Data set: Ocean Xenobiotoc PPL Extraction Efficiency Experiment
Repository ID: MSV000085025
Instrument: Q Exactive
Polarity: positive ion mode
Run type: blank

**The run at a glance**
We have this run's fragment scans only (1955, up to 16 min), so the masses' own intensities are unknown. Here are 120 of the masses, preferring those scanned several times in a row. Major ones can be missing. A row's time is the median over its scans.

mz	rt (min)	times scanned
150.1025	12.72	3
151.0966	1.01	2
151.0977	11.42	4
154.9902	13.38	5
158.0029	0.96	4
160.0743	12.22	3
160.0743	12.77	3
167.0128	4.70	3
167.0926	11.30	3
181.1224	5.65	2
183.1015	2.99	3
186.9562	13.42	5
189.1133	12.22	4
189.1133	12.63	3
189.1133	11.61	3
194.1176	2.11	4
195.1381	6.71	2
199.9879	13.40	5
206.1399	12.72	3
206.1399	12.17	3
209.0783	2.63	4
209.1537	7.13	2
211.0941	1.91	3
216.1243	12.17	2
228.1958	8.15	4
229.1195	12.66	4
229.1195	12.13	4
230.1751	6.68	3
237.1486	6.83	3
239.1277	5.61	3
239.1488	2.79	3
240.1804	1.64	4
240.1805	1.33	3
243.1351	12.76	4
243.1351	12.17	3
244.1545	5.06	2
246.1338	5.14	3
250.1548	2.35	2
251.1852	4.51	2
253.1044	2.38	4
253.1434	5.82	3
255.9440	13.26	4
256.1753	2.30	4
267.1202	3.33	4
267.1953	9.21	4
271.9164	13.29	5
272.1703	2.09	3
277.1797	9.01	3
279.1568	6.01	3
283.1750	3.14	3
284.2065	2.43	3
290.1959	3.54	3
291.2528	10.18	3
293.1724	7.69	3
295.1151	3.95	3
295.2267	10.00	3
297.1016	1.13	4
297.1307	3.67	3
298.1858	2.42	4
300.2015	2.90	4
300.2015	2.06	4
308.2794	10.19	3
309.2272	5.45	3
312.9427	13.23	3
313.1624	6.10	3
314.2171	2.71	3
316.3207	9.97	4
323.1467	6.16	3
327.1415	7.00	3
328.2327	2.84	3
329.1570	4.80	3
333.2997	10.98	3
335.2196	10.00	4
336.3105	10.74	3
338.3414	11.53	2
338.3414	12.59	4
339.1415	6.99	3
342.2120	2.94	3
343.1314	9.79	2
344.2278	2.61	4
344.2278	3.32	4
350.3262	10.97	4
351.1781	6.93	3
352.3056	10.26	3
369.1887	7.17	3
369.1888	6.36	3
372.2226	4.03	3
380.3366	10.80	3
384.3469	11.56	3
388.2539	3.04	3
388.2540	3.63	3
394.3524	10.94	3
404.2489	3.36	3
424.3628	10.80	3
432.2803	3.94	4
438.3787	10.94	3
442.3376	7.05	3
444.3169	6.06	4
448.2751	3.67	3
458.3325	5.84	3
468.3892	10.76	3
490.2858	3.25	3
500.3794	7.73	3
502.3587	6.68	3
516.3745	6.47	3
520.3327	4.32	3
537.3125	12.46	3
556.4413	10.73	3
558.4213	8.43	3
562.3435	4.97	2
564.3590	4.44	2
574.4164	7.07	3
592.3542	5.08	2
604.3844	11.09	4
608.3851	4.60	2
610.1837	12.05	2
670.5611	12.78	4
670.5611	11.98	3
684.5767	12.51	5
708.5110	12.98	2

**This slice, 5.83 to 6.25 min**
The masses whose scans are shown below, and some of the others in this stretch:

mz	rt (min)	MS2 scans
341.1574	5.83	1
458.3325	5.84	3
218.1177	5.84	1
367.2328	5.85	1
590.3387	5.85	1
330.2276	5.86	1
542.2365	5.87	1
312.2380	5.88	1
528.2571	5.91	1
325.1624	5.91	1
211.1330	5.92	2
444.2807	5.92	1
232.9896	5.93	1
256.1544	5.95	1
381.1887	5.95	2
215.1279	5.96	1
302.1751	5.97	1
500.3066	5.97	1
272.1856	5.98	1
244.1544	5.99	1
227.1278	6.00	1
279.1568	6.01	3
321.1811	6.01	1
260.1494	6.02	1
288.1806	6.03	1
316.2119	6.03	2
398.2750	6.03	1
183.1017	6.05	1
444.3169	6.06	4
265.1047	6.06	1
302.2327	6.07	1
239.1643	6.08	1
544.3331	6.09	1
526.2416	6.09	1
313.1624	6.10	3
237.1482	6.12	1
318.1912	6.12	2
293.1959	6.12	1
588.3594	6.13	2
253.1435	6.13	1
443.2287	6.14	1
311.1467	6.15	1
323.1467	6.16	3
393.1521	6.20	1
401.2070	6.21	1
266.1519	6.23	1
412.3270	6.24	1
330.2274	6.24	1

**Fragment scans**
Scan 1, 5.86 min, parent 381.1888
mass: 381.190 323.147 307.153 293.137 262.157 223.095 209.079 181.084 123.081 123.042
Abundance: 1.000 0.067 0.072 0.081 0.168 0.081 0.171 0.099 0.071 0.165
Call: C18H30NaO7+; most likely C18H30O7 as [M+Na]+. No structure assigned. Estimated probability 0.91.
Peak formulas, by exact mass:
381.190 = C18H30NaO7+ (precursor)
323.147 = C15H24NaO6+ (C3H6O lost)
307.153 = C15H24NaO5+ (C3H6O2 lost)
293.137 = C14H22NaO5+ (C4H8O2 lost)
262.157 = C16H22O3+•
223.095 = C10H16NaO4+ (C8H14O3 lost)
209.079 = C9H14NaO4+ (C9H16O3 lost)
181.084 = C8H14NaO3+
123.042 = C5H8NaO2+

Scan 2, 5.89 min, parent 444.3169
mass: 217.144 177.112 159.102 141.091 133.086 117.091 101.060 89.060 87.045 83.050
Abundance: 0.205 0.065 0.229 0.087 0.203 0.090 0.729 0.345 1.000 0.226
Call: Best ion formula, uncertain: C20H46NO9+. This scan alone may not settle the call. Estimated probability 0.75.
Peak formulas, by exact mass:
217.144 = C11H21O4+
177.112 = C8H17O4+
159.102 = C8H15O3+
141.091 = C8H13O2+
133.086 = C6H13O3+
117.091 = C6H13O2+
101.060 = C5H9O2+
89.060 = C4H9O2+
87.045 = C4H7O2+
83.050 = C5H7O+

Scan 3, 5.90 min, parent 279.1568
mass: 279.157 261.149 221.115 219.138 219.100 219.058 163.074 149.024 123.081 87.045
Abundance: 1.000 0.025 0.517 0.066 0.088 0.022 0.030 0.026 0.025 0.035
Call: C14H24NaO4+; most likely C14H24O4 as [M+Na]+. No structure assigned. Estimated probability 0.81.
Peak formulas, by exact mass:
279.157 = C14H24NaO4+ (precursor)
221.115 = C11H18NaO3+ (C3H6O lost)
219.100 = C11H16NaO3+ (C3H8O lost)
163.074 = C8H12NaO2+ (C6H12O2 lost)
87.045 = C4H7O2+ (C10H17NaO2 lost)

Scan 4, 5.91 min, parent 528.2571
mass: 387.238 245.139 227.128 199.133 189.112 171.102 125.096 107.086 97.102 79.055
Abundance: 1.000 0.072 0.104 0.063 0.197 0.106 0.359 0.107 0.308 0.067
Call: Losses from the precursor: C2H8NO4P to 387.238. Small ions: 125.096 C8H13O+, 107.086 C8H11+, 97.102 C7H13+, 79.055 C6H7+. Tentative formulas, best first: C22H43NO11P+ 0.44; C29H38NO8+ 0.09; C27H39NNaO8+ 0.08. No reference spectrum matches.

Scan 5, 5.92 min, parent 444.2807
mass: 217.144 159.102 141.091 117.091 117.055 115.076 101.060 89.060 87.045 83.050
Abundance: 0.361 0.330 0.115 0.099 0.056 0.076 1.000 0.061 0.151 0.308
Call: C19H42NO10+; most likely C19H38O10 as [M+NH4]+. No structure assigned. Estimated probability 0.79.
Peak formulas, by exact mass:
217.144 = C11H21O4+
159.102 = C8H15O3+
141.091 = C8H13O2+
117.091 = C6H13O2+
117.055 = C5H9O3+
115.076 = C6H11O2+
101.060 = C5H9O2+
89.060 = C4H9O2+
87.045 = C4H7O2+
83.050 = C5H7O+

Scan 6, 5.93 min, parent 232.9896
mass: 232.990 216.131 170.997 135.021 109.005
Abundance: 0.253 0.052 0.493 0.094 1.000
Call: Best ion formula, uncertain: C6H12Cl2O3P+. Estimated probability 0.61.
Ranked candidates for C6H11Cl2O3P [M+H]+:
1-chloro-2-[2-chloroethoxy(ethenyl)phosphoryl]oxyethane, C=CP(=O)(OCCCl)OCCCl 0.44
something else 0.56

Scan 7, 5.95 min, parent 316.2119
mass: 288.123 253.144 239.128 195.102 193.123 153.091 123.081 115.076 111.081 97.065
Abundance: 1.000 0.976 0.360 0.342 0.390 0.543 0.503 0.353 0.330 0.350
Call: Best ion formula, uncertain: C16H30NO5+. Estimated probability 0.60.
Peak formulas, by exact mass:
253.144 = C14H21O4+
239.128 = C13H19O4+
153.091 = C9H13O2+ (C7H17NO3 lost)
115.076 = C6H11O2+
111.081 = C7H11O+
97.065 = C6H9O+

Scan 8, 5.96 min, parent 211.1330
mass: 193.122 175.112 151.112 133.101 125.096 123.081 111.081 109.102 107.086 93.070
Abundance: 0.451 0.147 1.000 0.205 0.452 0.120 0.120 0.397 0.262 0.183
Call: Losses from the precursor: H2O to 193.122, 2 H2O to 175.112, C2H4O2 to 151.112. Small ions: 151.112 C10H15O+, 133.101 C10H13+, 125.096 C8H13O+, 111.081 C7H11O+, 109.102 C8H13+, 107.086 C8H11+, 93.070 C7H9+. No formula scored well. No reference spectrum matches.

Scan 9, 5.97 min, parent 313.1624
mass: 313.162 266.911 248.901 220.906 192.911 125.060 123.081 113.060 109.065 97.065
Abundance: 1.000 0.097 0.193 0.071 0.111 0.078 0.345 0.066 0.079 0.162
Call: Best ion formula, uncertain: C14H26NaO6+. This scan alone may not settle the call. Estimated probability 0.69.
Peak formulas, by exact mass:
313.162 = C14H26NaO6+ (precursor)
125.060 = C7H9O2+
113.060 = C6H9O2+
109.065 = C7H9O+
97.065 = C6H9O+

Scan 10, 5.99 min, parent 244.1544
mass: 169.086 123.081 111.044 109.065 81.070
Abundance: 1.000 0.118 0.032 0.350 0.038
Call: Ion formula C12H22NO4+; adduct and structure open. Estimated probability 1.00.
Peak formulas, by exact mass:
169.086 = C9H13O3+ (C3H9NO lost)
109.065 = C7H9O+ (C5H13NO3 lost)

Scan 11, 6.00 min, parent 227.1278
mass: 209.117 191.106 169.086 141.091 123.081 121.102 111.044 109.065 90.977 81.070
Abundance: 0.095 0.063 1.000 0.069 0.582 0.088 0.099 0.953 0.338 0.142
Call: C12H19O4+; most likely C12H18O4 as [M+H]+. No structure assigned. Estimated probability 0.81.
Peak formulas, by exact mass:
209.117 = C12H17O3+ (H2O lost)
191.106 = C12H15O2+ (2 H2O lost)
169.086 = C9H13O3+ (C3H6O lost)
141.091 = C8H13O2+ (C4H6O2 lost)
121.102 = C9H13+ (C3H6O4 lost)
111.044 = C6H7O2+ (C6H12O2 lost)
109.065 = C7H9O+ (C5H10O3 lost)
81.070 = C6H9+ (C6H10O4 lost)

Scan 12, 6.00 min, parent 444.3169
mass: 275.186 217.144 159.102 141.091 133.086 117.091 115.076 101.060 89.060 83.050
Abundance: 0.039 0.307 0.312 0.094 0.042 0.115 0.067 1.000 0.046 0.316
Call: C20H46NO9+; most likely C20H42O9 as [M+NH4]+. No structure assigned. Estimated probability 0.83. Class: Organooxygen compounds.
Peak formulas, by exact mass:
217.144 = C11H21O4+
159.102 = C8H15O3+
141.091 = C8H13O2+
133.086 = C6H13O3+
117.091 = C6H13O2+
115.076 = C6H11O2+
101.060 = C5H9O2+
89.060 = C4H9O2+
83.050 = C5H7O+

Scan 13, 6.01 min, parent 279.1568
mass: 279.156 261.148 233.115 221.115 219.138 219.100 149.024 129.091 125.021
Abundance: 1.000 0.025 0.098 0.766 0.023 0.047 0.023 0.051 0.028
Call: C14H24NaO4+; most likely C14H24O4 as [M+Na]+. No structure assigned. Estimated probability 0.81.
Peak formulas, by exact mass:
279.156 = C14H24NaO4+ (precursor)
233.115 = C12H18NaO3+ (C2H6O lost)
221.115 = C11H18NaO3+ (C3H6O lost)
219.100 = C11H16NaO3+ (C3H8O lost)
129.091 = C7H13O2+ (C7H11NaO2 lost)

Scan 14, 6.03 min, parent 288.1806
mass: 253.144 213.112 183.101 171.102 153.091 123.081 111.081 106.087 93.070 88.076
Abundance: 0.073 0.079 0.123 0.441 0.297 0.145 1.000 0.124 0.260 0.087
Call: C14H26NO5+; most likely C14H22O5 as [M+NH4]+. No structure assigned. Estimated probability 0.98.
Peak formulas, by exact mass:
253.144 = C14H21O4+ (H2O + NH3 lost)
213.112 = C11H17O4+ (C3H9NO lost)
183.101 = C10H15O3+ (C4H11NO2 lost)
171.102 = C9H15O3+ (C5H11NO2 lost)
153.091 = C9H13O2+ (C5H13NO3 lost)
111.081 = C7H11O+ (C7H15NO4 lost)
93.070 = C7H9+ (C7H17NO5 lost)

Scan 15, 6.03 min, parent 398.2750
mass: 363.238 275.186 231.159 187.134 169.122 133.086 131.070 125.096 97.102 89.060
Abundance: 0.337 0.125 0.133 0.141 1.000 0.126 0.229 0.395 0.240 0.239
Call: C18H40NO8+; most likely C18H36O8 as [M+NH4]+. No structure assigned. Estimated probability 0.98.
Peak formulas, by exact mass:
363.238 = C18H35O7+ (H2O + NH3 lost)
187.134 = C10H19O3+
169.122 = C10H17O2+
133.086 = C6H13O3+
131.070 = C6H11O3+
125.096 = C8H13O+
97.102 = C7H13+
89.060 = C4H9O2+

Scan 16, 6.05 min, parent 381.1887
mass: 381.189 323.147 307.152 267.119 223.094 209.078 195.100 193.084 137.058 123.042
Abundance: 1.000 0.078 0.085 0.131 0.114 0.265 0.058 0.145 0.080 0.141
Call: C18H30NaO7+; most likely C18H30O7 as [M+Na]+. No structure assigned. Estimated probability 0.94.
Peak formulas, by exact mass:
381.189 = C18H30NaO7+ (precursor)
323.147 = C15H24NaO6+ (C3H6O lost)
307.152 = C15H24NaO5+ (C3H6O2 lost)
223.094 = C10H16NaO4+ (C8H14O3 lost)
209.078 = C9H14NaO4+ (C9H16O3 lost)
195.100 = C9H16NaO3+ (C9H14O4 lost)
193.084 = C9H14NaO3+ (C9H16O4 lost)
137.058 = C6H10NaO2+
123.042 = C5H8NaO2+

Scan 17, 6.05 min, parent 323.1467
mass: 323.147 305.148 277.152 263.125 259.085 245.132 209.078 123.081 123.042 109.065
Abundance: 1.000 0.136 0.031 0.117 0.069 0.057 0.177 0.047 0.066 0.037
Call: C15H24NaO6+; most likely C15H24O6 as [M+Na]+. No structure assigned. Estimated probability 0.85.
Peak formulas, by exact mass:
323.147 = C15H24NaO6+ (precursor)
263.125 = C13H20NaO4+ (C2H4O2 lost)
209.078 = C9H14NaO4+ (C6H10O2 lost)
123.042 = C5H8NaO2+
109.065 = C7H9O+

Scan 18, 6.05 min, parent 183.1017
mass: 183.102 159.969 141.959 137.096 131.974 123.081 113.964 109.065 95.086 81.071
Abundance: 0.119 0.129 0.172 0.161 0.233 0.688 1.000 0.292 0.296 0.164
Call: C10H15O3+; most likely C10H14O3 as [M+H]+. No structure assigned. Estimated probability 0.79.
Peak formulas, by exact mass:
183.102 = C10H15O3+ (precursor)
137.096 = C9H13O+ (CH2O2 lost)
109.065 = C7H9O+ (C3H6O2 lost)
95.086 = C7H11+ (C3H4O3 lost)
81.071 = C6H9+ (C4H6O3 lost)

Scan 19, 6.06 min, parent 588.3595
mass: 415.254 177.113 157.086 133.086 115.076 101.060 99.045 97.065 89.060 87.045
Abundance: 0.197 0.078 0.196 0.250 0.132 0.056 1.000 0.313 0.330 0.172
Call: Best ion formula, uncertain: C26H54NO13+. Estimated probability 0.81.
Peak formulas, by exact mass:
415.254 = C18H39O10+ (C8H15NO3 lost)
177.113 = C8H17O4+
157.086 = C8H13O3+
133.086 = C6H13O3+
115.076 = C6H11O2+
101.060 = C5H9O2+
99.045 = C5H7O2+
97.065 = C6H9O+
89.060 = C4H9O2+
87.045 = C4H7O2+

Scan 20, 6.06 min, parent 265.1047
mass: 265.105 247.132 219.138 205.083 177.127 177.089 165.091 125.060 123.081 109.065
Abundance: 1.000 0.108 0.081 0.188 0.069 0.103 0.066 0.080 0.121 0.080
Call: C12H18NaO5+; most likely C12H18O5 as [M+Na]+. No structure assigned. Estimated probability 0.95.
Peak formulas, by exact mass:
265.105 = C12H18NaO5+ (precursor)
205.083 = C10H14NaO3+ (C2H4O2 lost)
177.089 = C9H14NaO2+ (C3H4O3 lost)
165.091 = C10H13O2+ (C2H5NaO3 lost)
125.060 = C7H9O2+ (C5H9NaO3 lost)
109.065 = C7H9O+ (C5H9NaO4 lost)

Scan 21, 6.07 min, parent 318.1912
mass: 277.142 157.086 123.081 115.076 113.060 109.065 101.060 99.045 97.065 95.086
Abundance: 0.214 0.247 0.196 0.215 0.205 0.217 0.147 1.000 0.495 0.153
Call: Comes out with scan 17, and together they fit one molecule, C15H24O6, as [M+Na]+ there and [M+NH4]+ here. That would make the ion C15H28NO6+.
Peak formulas, by exact mass:
157.086 = C8H13O3+ (C7H15NO3 lost)
115.076 = C6H11O2+
113.060 = C6H9O2+
109.065 = C7H9O+
101.060 = C5H9O2+
99.045 = C5H7O2+
97.065 = C6H9O+
95.086 = C7H11+

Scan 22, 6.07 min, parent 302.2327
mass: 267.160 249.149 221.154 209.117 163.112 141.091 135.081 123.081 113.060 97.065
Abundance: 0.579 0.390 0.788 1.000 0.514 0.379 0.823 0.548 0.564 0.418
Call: Best ion formula, uncertain: C16H32NO4+. Estimated probability 0.72.
Peak formulas, by exact mass:
221.154 = C14H21O2+
163.112 = C11H15O+
141.091 = C8H13O2+ (C8H19NO2 lost)
135.081 = C9H11O+
113.060 = C6H9O2+ (C10H23NO2 lost)
97.065 = C6H9O+

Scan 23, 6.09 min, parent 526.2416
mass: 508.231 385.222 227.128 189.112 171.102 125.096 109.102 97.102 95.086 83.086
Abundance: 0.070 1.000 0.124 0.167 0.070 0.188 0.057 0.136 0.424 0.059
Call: Tentative formulas, best first: C22H41NO11P+ 0.54; C29H36NO8+ 0.32; C27H37NNaO8+ 0.12. Under C22H41NO11P+: assigned product ions: 508.231 C22H39NO10P+, 385.222 C20H33O7+, 227.128 C12H19O4+, 189.112 C9H17O4+, 171.102 C9H15O3+, 125.096 C8H13O+, 109.102 C8H13+, 97.102 C7H13+, 95.086 C7H11+, 83.086 C6H11+. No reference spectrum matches.

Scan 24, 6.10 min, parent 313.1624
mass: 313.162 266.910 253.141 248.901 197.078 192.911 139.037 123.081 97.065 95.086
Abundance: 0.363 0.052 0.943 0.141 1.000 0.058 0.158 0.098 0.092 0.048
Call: C14H26NaO6+; most likely C14H26O6 as [M+Na]+. No structure assigned. Estimated probability 0.72.
Peak formulas, by exact mass:
313.162 = C14H26NaO6+ (precursor)
253.141 = C12H22NaO4+ (C2H4O2 lost)
197.078 = C8H14NaO4+ (C6H12O2 lost)
139.037 = C5H8NaO3+ (C9H18O3 lost)
97.065 = C6H9O+
95.086 = C7H11+

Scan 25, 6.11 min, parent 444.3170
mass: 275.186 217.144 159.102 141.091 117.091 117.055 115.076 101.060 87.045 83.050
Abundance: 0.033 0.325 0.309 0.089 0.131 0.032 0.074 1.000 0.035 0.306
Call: C20H46NO9+; most likely C20H42O9 as [M+NH4]+. No structure assigned. Estimated probability 0.82. Class: Organooxygen compounds.
Peak formulas, by exact mass:
217.144 = C11H21O4+
159.102 = C8H15O3+
141.091 = C8H13O2+
117.091 = C6H13O2+
115.076 = C6H11O2+
101.060 = C5H9O2+
83.050 = C5H7O+

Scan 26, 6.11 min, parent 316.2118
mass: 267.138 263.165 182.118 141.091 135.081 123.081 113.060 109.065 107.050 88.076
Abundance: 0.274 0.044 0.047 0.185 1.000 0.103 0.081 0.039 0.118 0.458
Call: Best ion formula, uncertain: C16H30NO5+. Estimated probability 0.79.
Peak formulas, by exact mass:
263.165 = C16H23O3+ (2 H2O + NH3 lost)
182.118 = C10H16NO2+ (C6H14O3 lost)
141.091 = C8H13O2+ (C8H17NO3 lost)
135.081 = C9H11O+
113.060 = C6H9O2+
107.050 = C7H7O+

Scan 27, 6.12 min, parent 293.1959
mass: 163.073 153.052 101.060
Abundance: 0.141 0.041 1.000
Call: C14H29O6+; most likely C14H28O6 as [M+H]+. No structure assigned. Estimated probability 0.95.
Ranked candidates for C14H28O6 [M+H]+:
CCC(=O)OCCOCCOCCOCCOC(C)C (in silico) 0.05
CC(=O)OCC(C)OCC(C)OCC(C)OCC(C)O (in silico) 0.04
CC(=O)OC(C)COC(C)COC(C)COC(C)CO (in silico) 0.03
something else 0.88
Peak formulas, by exact mass:
101.060 = C5H9O2+ (C9H20O4 lost)

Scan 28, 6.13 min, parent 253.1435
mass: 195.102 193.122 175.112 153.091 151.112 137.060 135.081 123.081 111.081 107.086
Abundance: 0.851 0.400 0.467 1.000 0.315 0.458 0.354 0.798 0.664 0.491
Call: Ion formula C14H21O4+; adduct and structure open. Estimated probability 0.99.
Peak formulas, by exact mass:
195.102 = C11H15O3+ (C3H6O lost)
193.122 = C12H17O2+ (C2H4O2 lost)
175.112 = C12H15O+ (C2H6O3 lost)
153.091 = C9H13O2+ (C5H8O2 lost)
151.112 = C10H15O+ (C4H6O3 lost)
137.060 = C8H9O2+ (C6H12O2 lost)
135.081 = C9H11O+ (C5H10O3 lost)
111.081 = C7H11O+ (C7H10O3 lost)
107.086 = C8H11+ (C6H10O4 lost)

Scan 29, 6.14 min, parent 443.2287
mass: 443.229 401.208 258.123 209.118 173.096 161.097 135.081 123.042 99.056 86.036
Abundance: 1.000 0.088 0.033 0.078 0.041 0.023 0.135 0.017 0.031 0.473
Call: C23H31N4O5+; most likely C23H30N4O5 as [M+H]+. No structure assigned. Estimated probability 0.96.
Peak formulas, by exact mass:
443.229 = C23H31N4O5+ (precursor)
401.208 = C22H29N2O5+ (CH2N2 lost)
209.118 = C12H17O3+
173.096 = C12H13O+
161.097 = C11H13O+
135.081 = C9H11O+
99.056 = C4H7N2O+

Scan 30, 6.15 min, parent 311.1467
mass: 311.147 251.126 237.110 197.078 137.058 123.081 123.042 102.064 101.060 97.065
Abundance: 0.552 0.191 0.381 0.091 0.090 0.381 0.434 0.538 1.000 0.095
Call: Best ion formula, uncertain: C14H24NaO6+. The call may need more than this one scan. Estimated probability 0.71.
Peak formulas, by exact mass:
311.147 = C14H24NaO6+ (precursor)
251.126 = C12H20NaO4+ (C2H4O2 lost)
237.110 = C11H18NaO4+ (C3H6O2 lost)
197.078 = C8H14NaO4+ (C6H10O2 lost)
137.058 = C6H10NaO2+ (C8H14O4 lost)
123.042 = C5H8NaO2+ (C9H16O4 lost)
101.060 = C5H9O2+
97.065 = C6H9O+

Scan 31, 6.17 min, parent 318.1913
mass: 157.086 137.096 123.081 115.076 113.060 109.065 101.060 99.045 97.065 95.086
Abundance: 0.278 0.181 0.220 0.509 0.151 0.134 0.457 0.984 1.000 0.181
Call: Comes out with scan 17, and the two masses fit one molecule, C15H24O6, as [M+Na]+ there and [M+NH4]+ here. The ion is then C15H28NO6+.
Peak formulas, by exact mass:
157.086 = C8H13O3+ (C7H15NO3 lost)
137.096 = C9H13O+ (C6H15NO5 lost)
115.076 = C6H11O2+
113.060 = C6H9O2+
109.065 = C7H9O+
101.060 = C5H9O2+
99.045 = C5H7O2+
97.065 = C6H9O+
95.086 = C7H11+

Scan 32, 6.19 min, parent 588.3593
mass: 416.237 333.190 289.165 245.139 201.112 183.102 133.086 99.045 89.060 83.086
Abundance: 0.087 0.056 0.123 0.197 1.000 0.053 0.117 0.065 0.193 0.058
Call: C26H54NO13+; most likely C26H50O13 as [M+NH4]+. No structure assigned. Estimated probability 0.98. Class: Fatty Acyls.
Ranked candidates for C26H50O13 [M+NH4]+:
O=C(CCCCCCC(=O)OCCOCCOCCOCCOCCO)OCCOCCOCCOCCO (in silico) 0.19
something else 0.81
Peak formulas, by exact mass:
289.165 = C14H25O6+
245.139 = C12H21O5+
201.112 = C10H17O4+
183.102 = C10H15O3+
133.086 = C6H13O3+
99.045 = C5H7O2+
89.060 = C4H9O2+
83.086 = C6H11+

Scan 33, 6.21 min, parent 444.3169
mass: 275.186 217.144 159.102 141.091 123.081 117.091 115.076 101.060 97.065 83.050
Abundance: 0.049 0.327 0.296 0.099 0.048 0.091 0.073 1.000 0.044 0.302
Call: C20H46NO9+; most likely C20H42O9 as [M+NH4]+. No structure assigned. Estimated probability 0.82. Class: Organooxygen compounds.
Peak formulas, by exact mass:
217.144 = C11H21O4+
159.102 = C8H15O3+
141.091 = C8H13O2+
117.091 = C6H13O2+
115.076 = C6H11O2+
101.060 = C5H9O2+
97.065 = C6H9O+
83.050 = C5H7O+

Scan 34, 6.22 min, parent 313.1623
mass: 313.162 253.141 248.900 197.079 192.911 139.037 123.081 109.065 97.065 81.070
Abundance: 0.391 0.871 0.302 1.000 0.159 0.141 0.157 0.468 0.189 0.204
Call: C14H26NaO6+; most likely C14H26O6 as [M+Na]+. No structure assigned. Estimated probability 0.71.
Peak formulas, by exact mass:
313.162 = C14H26NaO6+ (precursor)
253.141 = C12H22NaO4+ (C2H4O2 lost)
197.079 = C8H14NaO4+ (C6H12O2 lost)
139.037 = C5H8NaO3+ (C9H18O3 lost)
109.065 = C7H9O+
97.065 = C6H9O+
81.070 = C6H9+

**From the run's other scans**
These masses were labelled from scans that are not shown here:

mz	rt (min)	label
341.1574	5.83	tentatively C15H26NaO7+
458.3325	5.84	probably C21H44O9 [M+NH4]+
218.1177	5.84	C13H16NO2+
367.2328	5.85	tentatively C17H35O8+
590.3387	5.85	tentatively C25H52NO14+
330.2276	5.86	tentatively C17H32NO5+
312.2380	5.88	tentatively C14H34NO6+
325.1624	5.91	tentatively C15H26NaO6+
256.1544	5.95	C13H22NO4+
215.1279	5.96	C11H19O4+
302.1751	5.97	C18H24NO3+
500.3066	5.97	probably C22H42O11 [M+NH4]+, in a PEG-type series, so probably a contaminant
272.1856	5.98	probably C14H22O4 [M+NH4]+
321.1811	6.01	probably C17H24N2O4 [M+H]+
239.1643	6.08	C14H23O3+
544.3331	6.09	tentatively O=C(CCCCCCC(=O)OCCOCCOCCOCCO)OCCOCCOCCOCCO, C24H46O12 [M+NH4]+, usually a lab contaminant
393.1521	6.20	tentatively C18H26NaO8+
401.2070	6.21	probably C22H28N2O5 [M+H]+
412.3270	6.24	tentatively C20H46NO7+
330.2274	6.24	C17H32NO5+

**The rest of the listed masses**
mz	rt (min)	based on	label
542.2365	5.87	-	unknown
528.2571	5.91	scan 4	unknown
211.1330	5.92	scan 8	unknown
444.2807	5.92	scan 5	probably C19H38O10 [M+NH4]+
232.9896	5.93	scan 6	tentatively C6H12Cl2O3P+
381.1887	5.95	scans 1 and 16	probably C18H30O7 [M+Na]+
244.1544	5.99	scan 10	C12H22NO4+
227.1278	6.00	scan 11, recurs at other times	probably C12H18O4 [M+H]+ (perhaps background, or a peak's tail)
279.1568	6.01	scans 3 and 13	probably C14H24O4 [M+Na]+
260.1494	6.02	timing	probably [M+NH4]+ of the molecule that gives 265.1047 (C12H18O5)
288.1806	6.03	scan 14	probably C14H22O5 [M+NH4]+
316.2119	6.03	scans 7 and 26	tentatively C16H30NO5+
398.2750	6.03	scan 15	probably C18H36O8 [M+NH4]+
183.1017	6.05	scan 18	probably C10H14O3 [M+H]+
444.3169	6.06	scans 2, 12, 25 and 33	probably C20H42O9 [M+NH4]+
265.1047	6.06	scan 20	probably C12H18O5 [M+Na]+
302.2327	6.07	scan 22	tentatively C16H32NO4+
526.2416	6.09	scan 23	unknown
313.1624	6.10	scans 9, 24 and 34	probably C14H26O6 [M+Na]+
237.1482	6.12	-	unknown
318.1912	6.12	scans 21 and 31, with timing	probably [M+NH4]+ of the molecule that gives 323.1467 (C15H24O6)
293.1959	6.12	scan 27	probably C14H28O6 [M+H]+
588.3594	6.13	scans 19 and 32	probably C26H50O13 [M+NH4]+, in a PEG-type series, so probably a contaminant
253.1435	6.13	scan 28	C14H21O4+
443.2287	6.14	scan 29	probably C23H30N4O5 [M+H]+
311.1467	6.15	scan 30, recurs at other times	tentatively C14H24NaO6+ (perhaps background, or a peak's tail)
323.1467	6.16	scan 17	probably C15H24O6 [M+Na]+
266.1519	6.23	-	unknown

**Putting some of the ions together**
- At 6.06 min, 2 masses probably come from one molecule, C12H18O5: 265.1047 [M+Na]+ and 260.1494 [M+NH4]+.
- At 6.16 min, 2 masses probably come from one molecule, C15H24O6: 323.1467 [M+Na]+ and 318.1912 [M+NH4]+.